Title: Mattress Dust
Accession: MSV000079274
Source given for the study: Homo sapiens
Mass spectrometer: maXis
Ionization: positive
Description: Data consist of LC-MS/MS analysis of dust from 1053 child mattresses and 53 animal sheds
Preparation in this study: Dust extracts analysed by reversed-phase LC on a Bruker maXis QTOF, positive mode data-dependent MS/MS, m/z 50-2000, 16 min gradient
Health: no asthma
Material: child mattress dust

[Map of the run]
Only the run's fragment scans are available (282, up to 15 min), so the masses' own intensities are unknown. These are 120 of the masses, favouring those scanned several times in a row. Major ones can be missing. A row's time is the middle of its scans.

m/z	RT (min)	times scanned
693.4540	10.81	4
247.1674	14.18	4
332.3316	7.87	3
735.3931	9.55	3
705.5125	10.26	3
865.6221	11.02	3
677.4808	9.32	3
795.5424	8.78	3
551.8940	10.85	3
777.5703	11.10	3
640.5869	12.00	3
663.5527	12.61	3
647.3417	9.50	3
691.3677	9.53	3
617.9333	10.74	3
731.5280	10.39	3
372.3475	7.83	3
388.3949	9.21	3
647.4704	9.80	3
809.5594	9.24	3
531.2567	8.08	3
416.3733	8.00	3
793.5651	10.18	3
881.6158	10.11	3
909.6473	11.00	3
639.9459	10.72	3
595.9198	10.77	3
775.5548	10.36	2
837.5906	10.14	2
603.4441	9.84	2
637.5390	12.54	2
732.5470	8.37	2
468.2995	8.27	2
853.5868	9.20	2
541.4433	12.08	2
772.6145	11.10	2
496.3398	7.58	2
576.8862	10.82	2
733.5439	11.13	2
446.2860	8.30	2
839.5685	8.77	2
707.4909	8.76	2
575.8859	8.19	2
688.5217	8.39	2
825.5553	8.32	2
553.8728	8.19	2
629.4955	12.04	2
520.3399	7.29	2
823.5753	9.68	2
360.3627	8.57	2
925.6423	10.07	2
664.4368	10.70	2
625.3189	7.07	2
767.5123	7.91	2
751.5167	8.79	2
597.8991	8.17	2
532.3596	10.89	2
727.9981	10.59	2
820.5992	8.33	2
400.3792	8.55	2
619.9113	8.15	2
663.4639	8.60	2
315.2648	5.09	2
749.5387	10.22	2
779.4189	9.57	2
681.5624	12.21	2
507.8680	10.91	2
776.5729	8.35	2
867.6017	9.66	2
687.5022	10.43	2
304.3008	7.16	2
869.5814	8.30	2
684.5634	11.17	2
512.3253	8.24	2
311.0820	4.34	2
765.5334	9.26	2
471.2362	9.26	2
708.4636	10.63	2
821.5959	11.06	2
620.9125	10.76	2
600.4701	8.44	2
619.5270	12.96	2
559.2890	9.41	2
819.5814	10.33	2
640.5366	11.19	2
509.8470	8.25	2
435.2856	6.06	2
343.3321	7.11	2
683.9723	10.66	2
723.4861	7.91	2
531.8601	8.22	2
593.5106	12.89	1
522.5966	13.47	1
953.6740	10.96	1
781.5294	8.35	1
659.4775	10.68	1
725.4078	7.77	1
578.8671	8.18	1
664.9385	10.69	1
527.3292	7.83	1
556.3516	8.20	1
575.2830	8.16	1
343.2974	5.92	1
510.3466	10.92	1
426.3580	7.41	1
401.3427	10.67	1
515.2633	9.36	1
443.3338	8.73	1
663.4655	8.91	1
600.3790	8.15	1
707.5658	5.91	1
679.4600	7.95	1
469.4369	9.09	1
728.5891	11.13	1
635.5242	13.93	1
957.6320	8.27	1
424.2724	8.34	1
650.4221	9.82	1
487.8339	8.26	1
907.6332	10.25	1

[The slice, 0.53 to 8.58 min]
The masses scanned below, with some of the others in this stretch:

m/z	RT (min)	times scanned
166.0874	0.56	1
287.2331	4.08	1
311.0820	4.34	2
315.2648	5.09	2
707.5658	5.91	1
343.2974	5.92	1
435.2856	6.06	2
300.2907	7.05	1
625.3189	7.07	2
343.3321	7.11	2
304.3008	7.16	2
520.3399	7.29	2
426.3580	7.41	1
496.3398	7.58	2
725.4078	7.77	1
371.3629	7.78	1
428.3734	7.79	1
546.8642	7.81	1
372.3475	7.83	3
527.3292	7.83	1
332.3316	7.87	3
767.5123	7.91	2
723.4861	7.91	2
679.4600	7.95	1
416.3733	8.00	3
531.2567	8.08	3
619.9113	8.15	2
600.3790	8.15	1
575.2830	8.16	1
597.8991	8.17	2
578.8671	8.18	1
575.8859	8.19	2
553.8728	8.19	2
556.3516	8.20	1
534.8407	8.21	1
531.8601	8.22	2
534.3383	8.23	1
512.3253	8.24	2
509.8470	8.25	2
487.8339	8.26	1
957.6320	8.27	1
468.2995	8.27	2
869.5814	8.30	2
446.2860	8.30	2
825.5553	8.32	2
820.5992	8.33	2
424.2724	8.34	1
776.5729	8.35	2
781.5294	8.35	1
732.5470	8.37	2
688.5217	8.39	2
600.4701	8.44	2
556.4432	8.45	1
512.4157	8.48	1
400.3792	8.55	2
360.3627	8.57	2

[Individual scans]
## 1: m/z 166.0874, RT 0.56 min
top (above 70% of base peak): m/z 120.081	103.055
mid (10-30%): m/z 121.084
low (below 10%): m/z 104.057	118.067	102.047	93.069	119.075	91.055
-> [M+H]+ of C9H11NO2; a weak lead is Phenylalanine, NC(Cc1ccccc1)C(=O)O or something close to it. Confidence 0.53.
Peaks:
- 120.081 C8H10N+ (CH2O2 lost)
- 118.067 C8H8N+ (CH4O2 lost)
- 103.055 C8H7+ (CH5NO2 lost)
- 93.069 C7H9+ (C2H3NO2 lost)
Candidates for C9H11NO2 [M+H]+, with the chance of each:
- 0.35 Phenylalanine, NC(Cc1ccccc1)C(=O)O
- 0.65 something else

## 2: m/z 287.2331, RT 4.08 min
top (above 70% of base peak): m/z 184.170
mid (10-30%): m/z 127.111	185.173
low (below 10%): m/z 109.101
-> Likely carboxymethyl-dimethyl-[3-(octanoylamino)propyl]azanium, CCCCCCCC(=O)NCCC[N+](C)(C)CC(=O)[O-] (C15H30N2O3, [M+H]+). Confidence 0.82.
Peaks:
- 184.170 C11H22NO+ (C4H9NO2 lost)
- 127.111 C8H15O+ (C7H16N2O2 lost)
Candidates for C15H30N2O3 [M+H]+, with the chance of each:
- 0.82 carboxymethyl-dimethyl-[3-(octanoylamino)propyl]azanium, CCCCCCCC(=O)NCCC[N+](C)(C)CC(=O)[O-]
- 0.18 something else

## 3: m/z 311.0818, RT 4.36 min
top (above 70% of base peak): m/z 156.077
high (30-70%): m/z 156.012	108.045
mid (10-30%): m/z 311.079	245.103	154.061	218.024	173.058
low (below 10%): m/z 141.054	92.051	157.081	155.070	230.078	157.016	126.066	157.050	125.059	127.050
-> Likely Sulfadimethoxine, COc1cc(NS(=O)(=O)c2ccc(N)cc2)nc(OC)n1 (C12H14N4O4S, [M+H]+). Confidence 0.79. Likely class: Benzene and substituted derivatives.
Peaks:
- 311.079 precursor
- 245.103 C12H13N4O2+ (H2O2S lost)
- 218.024 C6H8N3O4S+ (C6H7N lost)
- 156.077 C6H10N3O2+ (C6H5NO2S lost)
- 156.012 C6H6NO2S+ (C6H9N3O2 lost)
- 155.070 C8H11O3+ (C4H4N4OS lost)
- 154.061 C6H8N3O2+ (C6H7NO2S lost)
- 141.054 C7H9O3+ (C5H6N4OS lost)
- 108.045 C6H6NO+
- 92.051 C6H6N+
Candidates for C12H14N4O4S [M+H]+, with the chance of each:
- 0.79 Sulfadimethoxine, COc1cc(NS(=O)(=O)c2ccc(N)cc2)nc(OC)n1
- 0.09 sulphamoprine, COc1cc(OC)nc(NS(=O)(=O)c2ccc(N)cc2)n1
- 0.05 Sulfadoxine, COc1ncnc(NS(=O)(=O)c2ccc(N)cc2)c1OC
- 0.07 something else

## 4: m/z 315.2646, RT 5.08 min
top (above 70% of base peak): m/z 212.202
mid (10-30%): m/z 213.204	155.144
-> [M+H]+ of C17H34N2O3; best candidate, uncertain: 2-[3-(decanoylamino)propyl-dimethylazaniumyl]acetate, CCCCCCCCCC(=O)NCCC[N+](C)(C)CC(=O)[O-]. Confidence 0.54.
Peaks:
- 212.202 C13H26NO+ (C4H9NO2 lost)
- 155.144 C10H19O+ (C7H16N2O2 lost)
Candidates for C17H34N2O3 [M+H]+, with the chance of each:
- 0.54 2-[3-(decanoylamino)propyl-dimethylazaniumyl]acetate, CCCCCCCCCC(=O)NCCC[N+](C)(C)CC(=O)[O-]
- 0.46 something else

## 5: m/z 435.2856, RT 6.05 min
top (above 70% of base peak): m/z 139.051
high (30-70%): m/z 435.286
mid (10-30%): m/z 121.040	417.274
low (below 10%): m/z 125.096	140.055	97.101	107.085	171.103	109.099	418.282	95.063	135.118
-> Likely formula C24H38N2O5 ([M+H]+, ion C24H39N2O5+). Confidence 0.83.
Peaks:
- 435.286 precursor
- 417.274 C24H37N2O4+ (H2O lost)
- 139.051 C6H7N2O2+
- 125.096 C8H13O+
- 121.040 C6H5N2O+
- 97.101 C7H13+
Candidates for C24H38N2O5 [M+H]+, with the chance of each:
- 0.11 O=C(O)CCCCCCCCCCCCCCCCC(=O)Nc1ncccc1C(=O)O (in silico)
- 0.89 something else

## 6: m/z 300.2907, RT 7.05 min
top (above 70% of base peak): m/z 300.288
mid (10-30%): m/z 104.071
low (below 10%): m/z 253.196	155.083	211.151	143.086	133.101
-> Ion formula probably C18H38NO2+.

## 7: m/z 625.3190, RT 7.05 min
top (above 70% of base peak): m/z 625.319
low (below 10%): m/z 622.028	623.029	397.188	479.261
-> Ion formula C30H50NaO12+; adduct and structure open. A better scan would help confirm this.

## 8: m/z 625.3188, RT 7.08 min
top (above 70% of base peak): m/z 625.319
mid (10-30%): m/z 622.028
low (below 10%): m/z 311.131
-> Ion formula C30H50NaO12+; adduct and structure open. A better scan would help confirm this.

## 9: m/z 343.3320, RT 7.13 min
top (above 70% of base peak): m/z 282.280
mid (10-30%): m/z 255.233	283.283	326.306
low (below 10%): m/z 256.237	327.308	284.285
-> Likely formula C20H42N2O2 ([M+H]+, ion C20H43N2O2+). Confidence 0.99.
Peaks:
- 326.306 C20H40NO2+ (NH3 lost)
- 282.280 C18H36NO+ (C2H7NO lost)
- 255.233 C16H31O2+ (C4H12N2 lost)

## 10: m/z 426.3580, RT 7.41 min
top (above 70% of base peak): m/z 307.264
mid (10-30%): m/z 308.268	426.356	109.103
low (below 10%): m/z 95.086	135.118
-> Formula candidates: C25H48NO4+ 0.67. Top candidate: [M+H]+ of C25H47NO4. Assuming C25H48NO4+: fragments: 307.264 C20H35O2+, 135.118 C10H15+, 95.086 C7H11+.

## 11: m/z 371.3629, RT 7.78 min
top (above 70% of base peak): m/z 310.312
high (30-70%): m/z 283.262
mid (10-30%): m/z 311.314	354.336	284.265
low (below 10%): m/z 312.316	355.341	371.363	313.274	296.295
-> Likely formula C22H46N2O2 ([M+H]+, ion C22H47N2O2+). Confidence 0.98.
Peaks:
- 371.363 precursor
- 354.336 C22H44NO2+ (NH3 lost)
- 310.312 C20H40NO+ (C2H7NO lost)
- 283.262 C18H35O2+ (C4H12N2 lost)

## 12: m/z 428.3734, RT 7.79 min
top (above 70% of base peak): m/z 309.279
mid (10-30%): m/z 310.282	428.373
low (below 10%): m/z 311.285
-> [M]+ of C25H50NO4; a weak lead is CCCCCCCCC=CCCCCCCCC(=O)OCC[N+](C)(CCO)CCO or something close to it. Confidence 0.59.
Peaks:
- 428.373 precursor
- 309.279 C20H37O2+ (C5H13NO2 lost)

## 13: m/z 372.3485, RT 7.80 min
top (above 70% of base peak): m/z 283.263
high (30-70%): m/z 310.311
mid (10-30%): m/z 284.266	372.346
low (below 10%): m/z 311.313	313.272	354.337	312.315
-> Likely formula C22H45NO3 ([M+H]+, ion C22H46NO3+). Confidence 0.82.
Peaks:
- 372.346 precursor
- 313.272 C19H37O3+ (C3H9N lost)
- 310.311 C20H40NO+ (C2H6O2 lost)
- 283.263 C18H35O2+ (C4H11NO lost)
Candidates for C22H46NO3 [M]+, with the chance of each:
- 0.11 2-hexadecanoyloxyethyl-(2-hydroxyethyl)-dimethylazanium, CCCCCCCCCCCCCCCC(=O)OCC[N+](C)(C)CCO
- 0.89 something else

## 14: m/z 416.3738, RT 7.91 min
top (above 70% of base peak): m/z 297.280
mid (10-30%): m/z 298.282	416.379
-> Ion formula probably C24H50NO4+. Confidence 0.60.
Peaks:
- 297.280 C19H37O2+ (C5H13NO2 lost)

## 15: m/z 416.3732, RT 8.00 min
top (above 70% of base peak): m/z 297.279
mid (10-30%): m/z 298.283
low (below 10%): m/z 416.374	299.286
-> Ion formula probably C24H50NO4+. Confidence 0.75.
Peaks:
- 416.374 precursor
- 297.279 C19H37O2+ (C5H13NO2 lost)
Candidates for C24H50NO4 [M]+, with the chance of each:
- 0.11 CCCCCCCCCCCCCCCCC(=O)OCC[N+](C)(CCO)CCO (in silico)
- 0.89 something else

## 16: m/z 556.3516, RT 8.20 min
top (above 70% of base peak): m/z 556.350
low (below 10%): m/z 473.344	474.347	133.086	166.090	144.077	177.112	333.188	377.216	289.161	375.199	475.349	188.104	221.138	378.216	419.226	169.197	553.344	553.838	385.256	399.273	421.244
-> By mass alone: 169.197 C12H25+. Formula candidates: C29H50NO9+ 0.10.

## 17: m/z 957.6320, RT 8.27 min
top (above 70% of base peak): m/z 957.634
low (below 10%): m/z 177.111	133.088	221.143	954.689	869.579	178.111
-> Ion formula probably C48H93O18+. Another ion of the same compound would help confirm this.

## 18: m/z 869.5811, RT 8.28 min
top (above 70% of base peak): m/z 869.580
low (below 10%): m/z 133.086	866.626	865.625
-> Ion formula probably C44H85O16+. Another ion of the same compound would help confirm this.

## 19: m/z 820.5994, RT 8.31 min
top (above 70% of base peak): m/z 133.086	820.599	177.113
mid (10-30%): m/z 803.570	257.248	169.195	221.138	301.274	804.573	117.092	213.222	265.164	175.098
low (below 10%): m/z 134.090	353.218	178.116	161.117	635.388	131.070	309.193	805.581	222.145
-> Likely formula C40H82O15 ([M+NH4]+, ion C40H86NO15+). Confidence 0.74.
Peaks:
- 820.599 precursor
- 803.570 C40H83O15+ (NH3 lost)
- 635.388 C28H59O15+ (C12H27N lost)
- 353.218 C16H33O8+
- 301.274 C18H37O3+
- 265.164 C12H25O6+
- 257.248 C16H33O2+
- 221.138 C10H21O5+
- 213.222 C14H29O+
- 175.098 C8H15O4+
- 169.195 C12H25+
- 161.117 C8H17O3+
- 131.070 C6H11O3+
- 117.092 C6H13O2+
Candidates for C40H82O15 [M+NH4]+, with the chance of each:
- 0.43 CCCCCCCCCCCCOCCOCCOCCOCCOCCOCCOCCOCCOCCOCCOCCOCCOCCOCCO
- 0.05 CCCCCCOCCOCCOCCOCCOCCOCCOCCOCCOCCOCCOCCOCCOCCOCCOCCCCCC
- 0.52 something else

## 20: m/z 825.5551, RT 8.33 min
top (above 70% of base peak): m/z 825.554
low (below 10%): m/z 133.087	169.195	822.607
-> Elutes with scan 19, and the two masses fit one molecule, C40H82O15, as [M+NH4]+ there and [M+Na]+ here. That would make the ion C40H82NaO15+.
Peaks:
- 825.554 precursor
- 169.195 C12H25+

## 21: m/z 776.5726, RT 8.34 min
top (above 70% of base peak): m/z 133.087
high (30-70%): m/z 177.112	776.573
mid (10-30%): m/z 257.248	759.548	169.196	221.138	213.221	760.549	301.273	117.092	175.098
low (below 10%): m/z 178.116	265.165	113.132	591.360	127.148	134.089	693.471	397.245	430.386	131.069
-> [M+NH4]+ of C38H78O14; a weak lead is CCCCCCCCCCCCOCCOCCOCCOCCOCCOCCOCCOCCOCCOCCOCCOCCOCCO or something close to it. Confidence 0.51. Likely class: Organooxygen compounds.
Peaks:
- 776.573 precursor
- 760.549 C37H78NO14+ (CH4 lost)
- 759.548 C38H79O14+ (NH3 lost)
- 591.360 C26H55O14+ (C12H27N lost)
- 397.245 C18H37O9+
- 301.273 C18H37O3+
- 265.165 C12H25O6+
- 257.248 C16H33O2+
- 221.138 C10H21O5+
- 213.221 C14H29O+
- 175.098 C8H15O4+
- 169.196 C12H25+
- 131.069 C6H11O3+
- 127.148 C9H19+
- 117.092 C6H13O2+
- 113.132 C8H17+
Candidates for C38H78O14 [M+NH4]+, with the chance of each:
- 0.37 CCCCCCCCCCCCOCCOCCOCCOCCOCCOCCOCCOCCOCCOCCOCCOCCOCCO
- 0.63 something else

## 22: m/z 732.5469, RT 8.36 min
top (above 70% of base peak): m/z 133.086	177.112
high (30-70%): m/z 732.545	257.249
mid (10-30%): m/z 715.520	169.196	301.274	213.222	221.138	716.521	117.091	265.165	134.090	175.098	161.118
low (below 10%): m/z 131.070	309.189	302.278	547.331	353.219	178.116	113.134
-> Likely CCCCCCCCCCCCOCCOCCOCCOCCOCCOCCOCCOCCOCCOCCOCCOCCO or a close isomer (C36H74O13, [M+NH4]+). Confidence 0.75. Likely class: Organooxygen compounds.
Peaks:
- 732.545 precursor
- 716.521 C35H74NO13+ (CH4 lost)
- 715.520 C36H75O13+ (NH3 lost)
- 547.331 C24H51O13+ (C12H27N lost)
- 309.189 C14H29O7+
- 301.274 C18H37O3+
- 265.165 C12H25O6+
- 257.249 C16H33O2+
- 221.138 C10H21O5+
- 213.222 C14H29O+
- 169.196 C12H25+
- 161.118 C8H17O3+
- 131.070 C6H11O3+
- 117.091 C6H13O2+
- 113.134 C8H17+

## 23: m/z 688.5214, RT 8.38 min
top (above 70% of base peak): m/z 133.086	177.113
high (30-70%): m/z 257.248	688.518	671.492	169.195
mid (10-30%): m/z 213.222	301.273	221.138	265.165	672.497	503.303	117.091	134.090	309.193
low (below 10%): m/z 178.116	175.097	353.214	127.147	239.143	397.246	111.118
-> [M+NH4]+ of C34H70O12; a weak lead is CCCCCCCCCCCCOCCOCCOCCOCCOCCOCCOCCOCCOCCOCCOCCO or something close to it. Confidence 0.51. Likely class: Organooxygen compounds.
Peaks:
- 688.518 precursor
- 671.492 C34H71O12+ (NH3 lost)
- 503.303 C22H47O12+ (C12H27N lost)
- 301.273 C18H37O3+
- 265.165 C12H25O6+
- 257.248 C16H33O2+
- 239.143 C17H19O+
- 221.138 C10H21O5+
- 213.222 C14H29O+
- 175.097 C8H15O4+
- 169.195 C12H25+
- 127.147 C9H19+
- 117.091 C6H13O2+
- 111.118 C8H15+
Candidates for C34H70O12 [M+NH4]+, with the chance of each:
- 0.41 CCCCCCCCCCCCOCCOCCOCCOCCOCCOCCOCCOCCOCCOCCOCCO
- 0.59 something else

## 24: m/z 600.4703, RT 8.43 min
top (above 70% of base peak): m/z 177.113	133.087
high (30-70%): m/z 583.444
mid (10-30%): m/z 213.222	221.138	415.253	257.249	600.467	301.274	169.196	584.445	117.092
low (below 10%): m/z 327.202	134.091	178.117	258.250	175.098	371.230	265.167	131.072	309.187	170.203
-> [M+NH4]+ of C30H62O10; a weak lead is Polidocanol, CCCCCCCCCCCCOCCOCCOCCOCCOCCOCCOCCOCCOCCO or something close to it. Confidence 0.58.
Peaks:
- 600.467 precursor
- 583.444 C30H63O10+ (NH3 lost)
- 415.253 C18H39O10+ (C12H27N lost)
- 371.230 C16H35O9+
- 327.202 C14H31O8+
- 301.274 C18H37O3+
- 265.167 C12H25O6+
- 257.249 C16H33O2+
- 221.138 C10H21O5+
- 213.222 C14H29O+
- 175.098 C8H15O4+
- 169.196 C12H25+
- 131.072 C6H11O3+
- 117.092 C6H13O2+

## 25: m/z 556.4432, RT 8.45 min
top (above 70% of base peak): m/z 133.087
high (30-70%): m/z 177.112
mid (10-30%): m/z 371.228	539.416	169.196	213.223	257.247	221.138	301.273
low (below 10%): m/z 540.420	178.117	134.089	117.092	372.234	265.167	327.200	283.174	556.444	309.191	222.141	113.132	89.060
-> [M+NH4]+ of C28H58O9; a weak lead is Octaethylene glycol monododecyl ether, CCCCCCCCCCCCOCCOCCOCCOCCOCCOCCOCCOCCO or something close to it. Confidence 0.60. Likely class: Organooxygen compounds.
Peaks:
- 556.444 precursor
- 539.416 C28H59O9+ (NH3 lost)
- 371.228 C16H35O9+ (C12H27N lost)
- 327.200 C14H31O8+
- 301.273 C18H37O3+
- 283.174 C12H27O7+
- 257.247 C16H33O2+
- 221.138 C10H21O5+
- 213.223 C14H29O+
- 169.196 C12H25+
- 117.092 C6H13O2+
- 113.132 C8H17+
- 89.060 C4H9O2+

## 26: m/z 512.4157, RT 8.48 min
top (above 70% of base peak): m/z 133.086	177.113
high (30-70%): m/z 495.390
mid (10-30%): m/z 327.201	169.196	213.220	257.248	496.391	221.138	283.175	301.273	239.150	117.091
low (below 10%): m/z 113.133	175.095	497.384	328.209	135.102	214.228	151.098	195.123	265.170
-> [M+NH4]+ of C26H54O8; a weak lead is Dodecylheptaglycol, CCCCCCCCCCCCOCCOCCOCCOCCOCCOCCOCCO or something close to it. Confidence 0.64.
Peaks:
- 495.390 C26H55O8+ (NH3 lost)
- 327.201 C14H31O8+ (C12H27N lost)
- 283.175 C12H27O7+
- 257.248 C16H33O2+
- 239.150 C10H23O6+
- 221.138 C10H21O5+
- 213.220 C14H29O+
- 195.123 C8H19O5+
- 175.095 C8H15O4+
- 169.196 C12H25+
- 151.098 C6H15O4+
- 135.102 C6H15O3+
- 117.091 C6H13O2+
- 113.133 C8H17+

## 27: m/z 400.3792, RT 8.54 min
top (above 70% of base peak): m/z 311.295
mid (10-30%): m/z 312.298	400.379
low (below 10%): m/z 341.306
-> [M]+ of C24H50NO3; a weak lead is 2-hydroxyethyl-dimethyl-(2-octadecanoyloxyethyl)azanium, CCCCCCCCCCCCCCCCCC(=O)OCC[N+](C)(C)CCO or something close to it. Confidence 0.59.
Peaks:
- 400.379 precursor
- 341.306 C21H41O3+ (C3H9N lost)
- 311.295 C20H39O2+ (C4H11NO lost)

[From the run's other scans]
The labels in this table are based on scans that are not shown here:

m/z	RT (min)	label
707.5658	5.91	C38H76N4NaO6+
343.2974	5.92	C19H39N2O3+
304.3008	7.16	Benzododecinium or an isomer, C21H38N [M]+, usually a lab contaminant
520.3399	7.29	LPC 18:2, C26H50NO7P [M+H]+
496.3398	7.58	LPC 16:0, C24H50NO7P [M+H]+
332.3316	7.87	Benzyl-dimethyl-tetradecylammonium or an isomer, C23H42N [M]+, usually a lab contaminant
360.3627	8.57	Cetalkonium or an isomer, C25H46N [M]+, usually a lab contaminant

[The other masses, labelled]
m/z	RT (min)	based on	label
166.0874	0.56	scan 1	tentatively Phenylalanine or an isomer, C9H11NO2 [M+H]+
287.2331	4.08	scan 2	likely carboxymethyl-dimethyl-[3-(octanoylamino)propyl]azanium, C15H30N2O3 [M+H]+, usually a lab contaminant
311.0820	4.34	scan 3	likely Sulfadimethoxine, C12H14N4O4S [M+H]+, often an added standard
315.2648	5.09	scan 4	tentatively 2-[3-(decanoylamino)propyl-dimethylazaniumyl]acetate, C17H34N2O3 [M+H]+, usually a lab contaminant
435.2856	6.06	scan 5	probably C24H38N2O5 [M+H]+
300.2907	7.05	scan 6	tentatively C18H38NO2+
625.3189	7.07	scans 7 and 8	probably C30H50NaO12+
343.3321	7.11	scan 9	probably C20H42N2O2 [M+H]+
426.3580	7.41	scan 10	unknown
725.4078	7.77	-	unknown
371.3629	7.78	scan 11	probably C22H46N2O2 [M+H]+
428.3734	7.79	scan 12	tentatively CCCCCCCCC=CCCCCCCCC(=O)OCC[N+](C)(CCO)CCO or an isomer, C25H50NO4 [M]+, usually a lab contaminant
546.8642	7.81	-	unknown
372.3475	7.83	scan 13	probably C22H45NO3 [M+H]+
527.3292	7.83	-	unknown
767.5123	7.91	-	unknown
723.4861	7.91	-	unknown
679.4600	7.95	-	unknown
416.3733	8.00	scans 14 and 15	tentatively C24H50NO4+
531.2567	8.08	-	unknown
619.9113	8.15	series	likely a PEG-type polymer or detergent, in a series with steps of C2H4O
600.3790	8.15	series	likely a PEG-type polymer or detergent, in a series with steps of C2H4O
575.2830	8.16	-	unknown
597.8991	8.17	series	likely a PEG-type polymer or detergent, in a series with steps of C2H4O
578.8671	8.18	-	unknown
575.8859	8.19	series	likely a PEG-type polymer or detergent, in a series with steps of C2H4O
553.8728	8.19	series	likely a PEG-type polymer or detergent, in a series with steps of C2H4O
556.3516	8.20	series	likely a PEG-type polymer or detergent, in a series with steps of C2H4O
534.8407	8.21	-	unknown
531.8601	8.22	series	likely a PEG-type polymer or detergent, in a series with steps of C2H4O
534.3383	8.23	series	likely a PEG-type polymer or detergent, in a series with steps of C2H4O
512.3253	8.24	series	likely a PEG-type polymer or detergent, in a series with steps of C2H4O
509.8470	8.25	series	likely a PEG-type polymer or detergent, in a series with steps of C2H4O
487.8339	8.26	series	likely a PEG-type polymer or detergent, in a series with steps of C2H4O
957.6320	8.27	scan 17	tentatively C48H93O18+, in a PEG-type series, so probably a contaminant
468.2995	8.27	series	likely a PEG-type polymer or detergent, in a series with steps of C2H4O
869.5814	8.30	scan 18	tentatively C44H85O16+, in a PEG-type series, so probably a contaminant
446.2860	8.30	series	likely a PEG-type polymer or detergent, in a series with steps of C2H4O
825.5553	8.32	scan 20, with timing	probably [M+Na]+ of the molecule that gives 820.5992 (C40H82O15)
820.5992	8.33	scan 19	probably C40H82O15 [M+NH4]+
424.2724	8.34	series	likely a PEG-type polymer or detergent, in a series with steps of C2H4O
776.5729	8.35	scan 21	tentatively CCCCCCCCCCCCOCCOCCOCCOCCOCCOCCOCCOCCOCCOCCOCCOCCOCCO or an isomer, C38H78O14 [M+NH4]+, usually a lab contaminant
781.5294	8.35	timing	probably [M+Na]+ of the molecule that gives 776.5729 (C38H78O14), usually a lab contaminant
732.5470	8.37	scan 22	likely CCCCCCCCCCCCOCCOCCOCCOCCOCCOCCOCCOCCOCCOCCOCCOCCO or an isomer, C36H74O13 [M+NH4]+, usually a lab contaminant
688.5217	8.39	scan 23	tentatively CCCCCCCCCCCCOCCOCCOCCOCCOCCOCCOCCOCCOCCOCCOCCO or an isomer, C34H70O12 [M+NH4]+, usually a lab contaminant
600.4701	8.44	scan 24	tentatively Polidocanol or an isomer, C30H62O10 [M+NH4]+, usually a lab contaminant
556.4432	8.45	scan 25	tentatively Octaethylene glycol monododecyl ether or an isomer, C28H58O9 [M+NH4]+, usually a lab contaminant
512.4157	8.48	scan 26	tentatively Dodecylheptaglycol or an isomer, C26H54O8 [M+NH4]+, usually a lab contaminant
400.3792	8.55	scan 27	tentatively 2-hydroxyethyl-dimethyl-(2-octadecanoyloxyethyl)azanium or an isomer, C24H50NO3 [M]+, usually a lab contaminant

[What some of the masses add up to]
- At 8.33 min, 2 masses probably come from one molecule, C40H82O15: 820.5992 [M+NH4]+ and 825.5553 [M+Na]+.
- At 8.35 min, 2 masses probably come from one molecule, tentatively CCCCCCCCCCCCOCCOCCOCCOCCOCCOCCOCCOCCOCCOCCOCCOCCOCCO or an isomer (C38H78O14), usually a lab contaminant: 776.5729 [M+NH4]+ and 781.5294 [M+Na]+.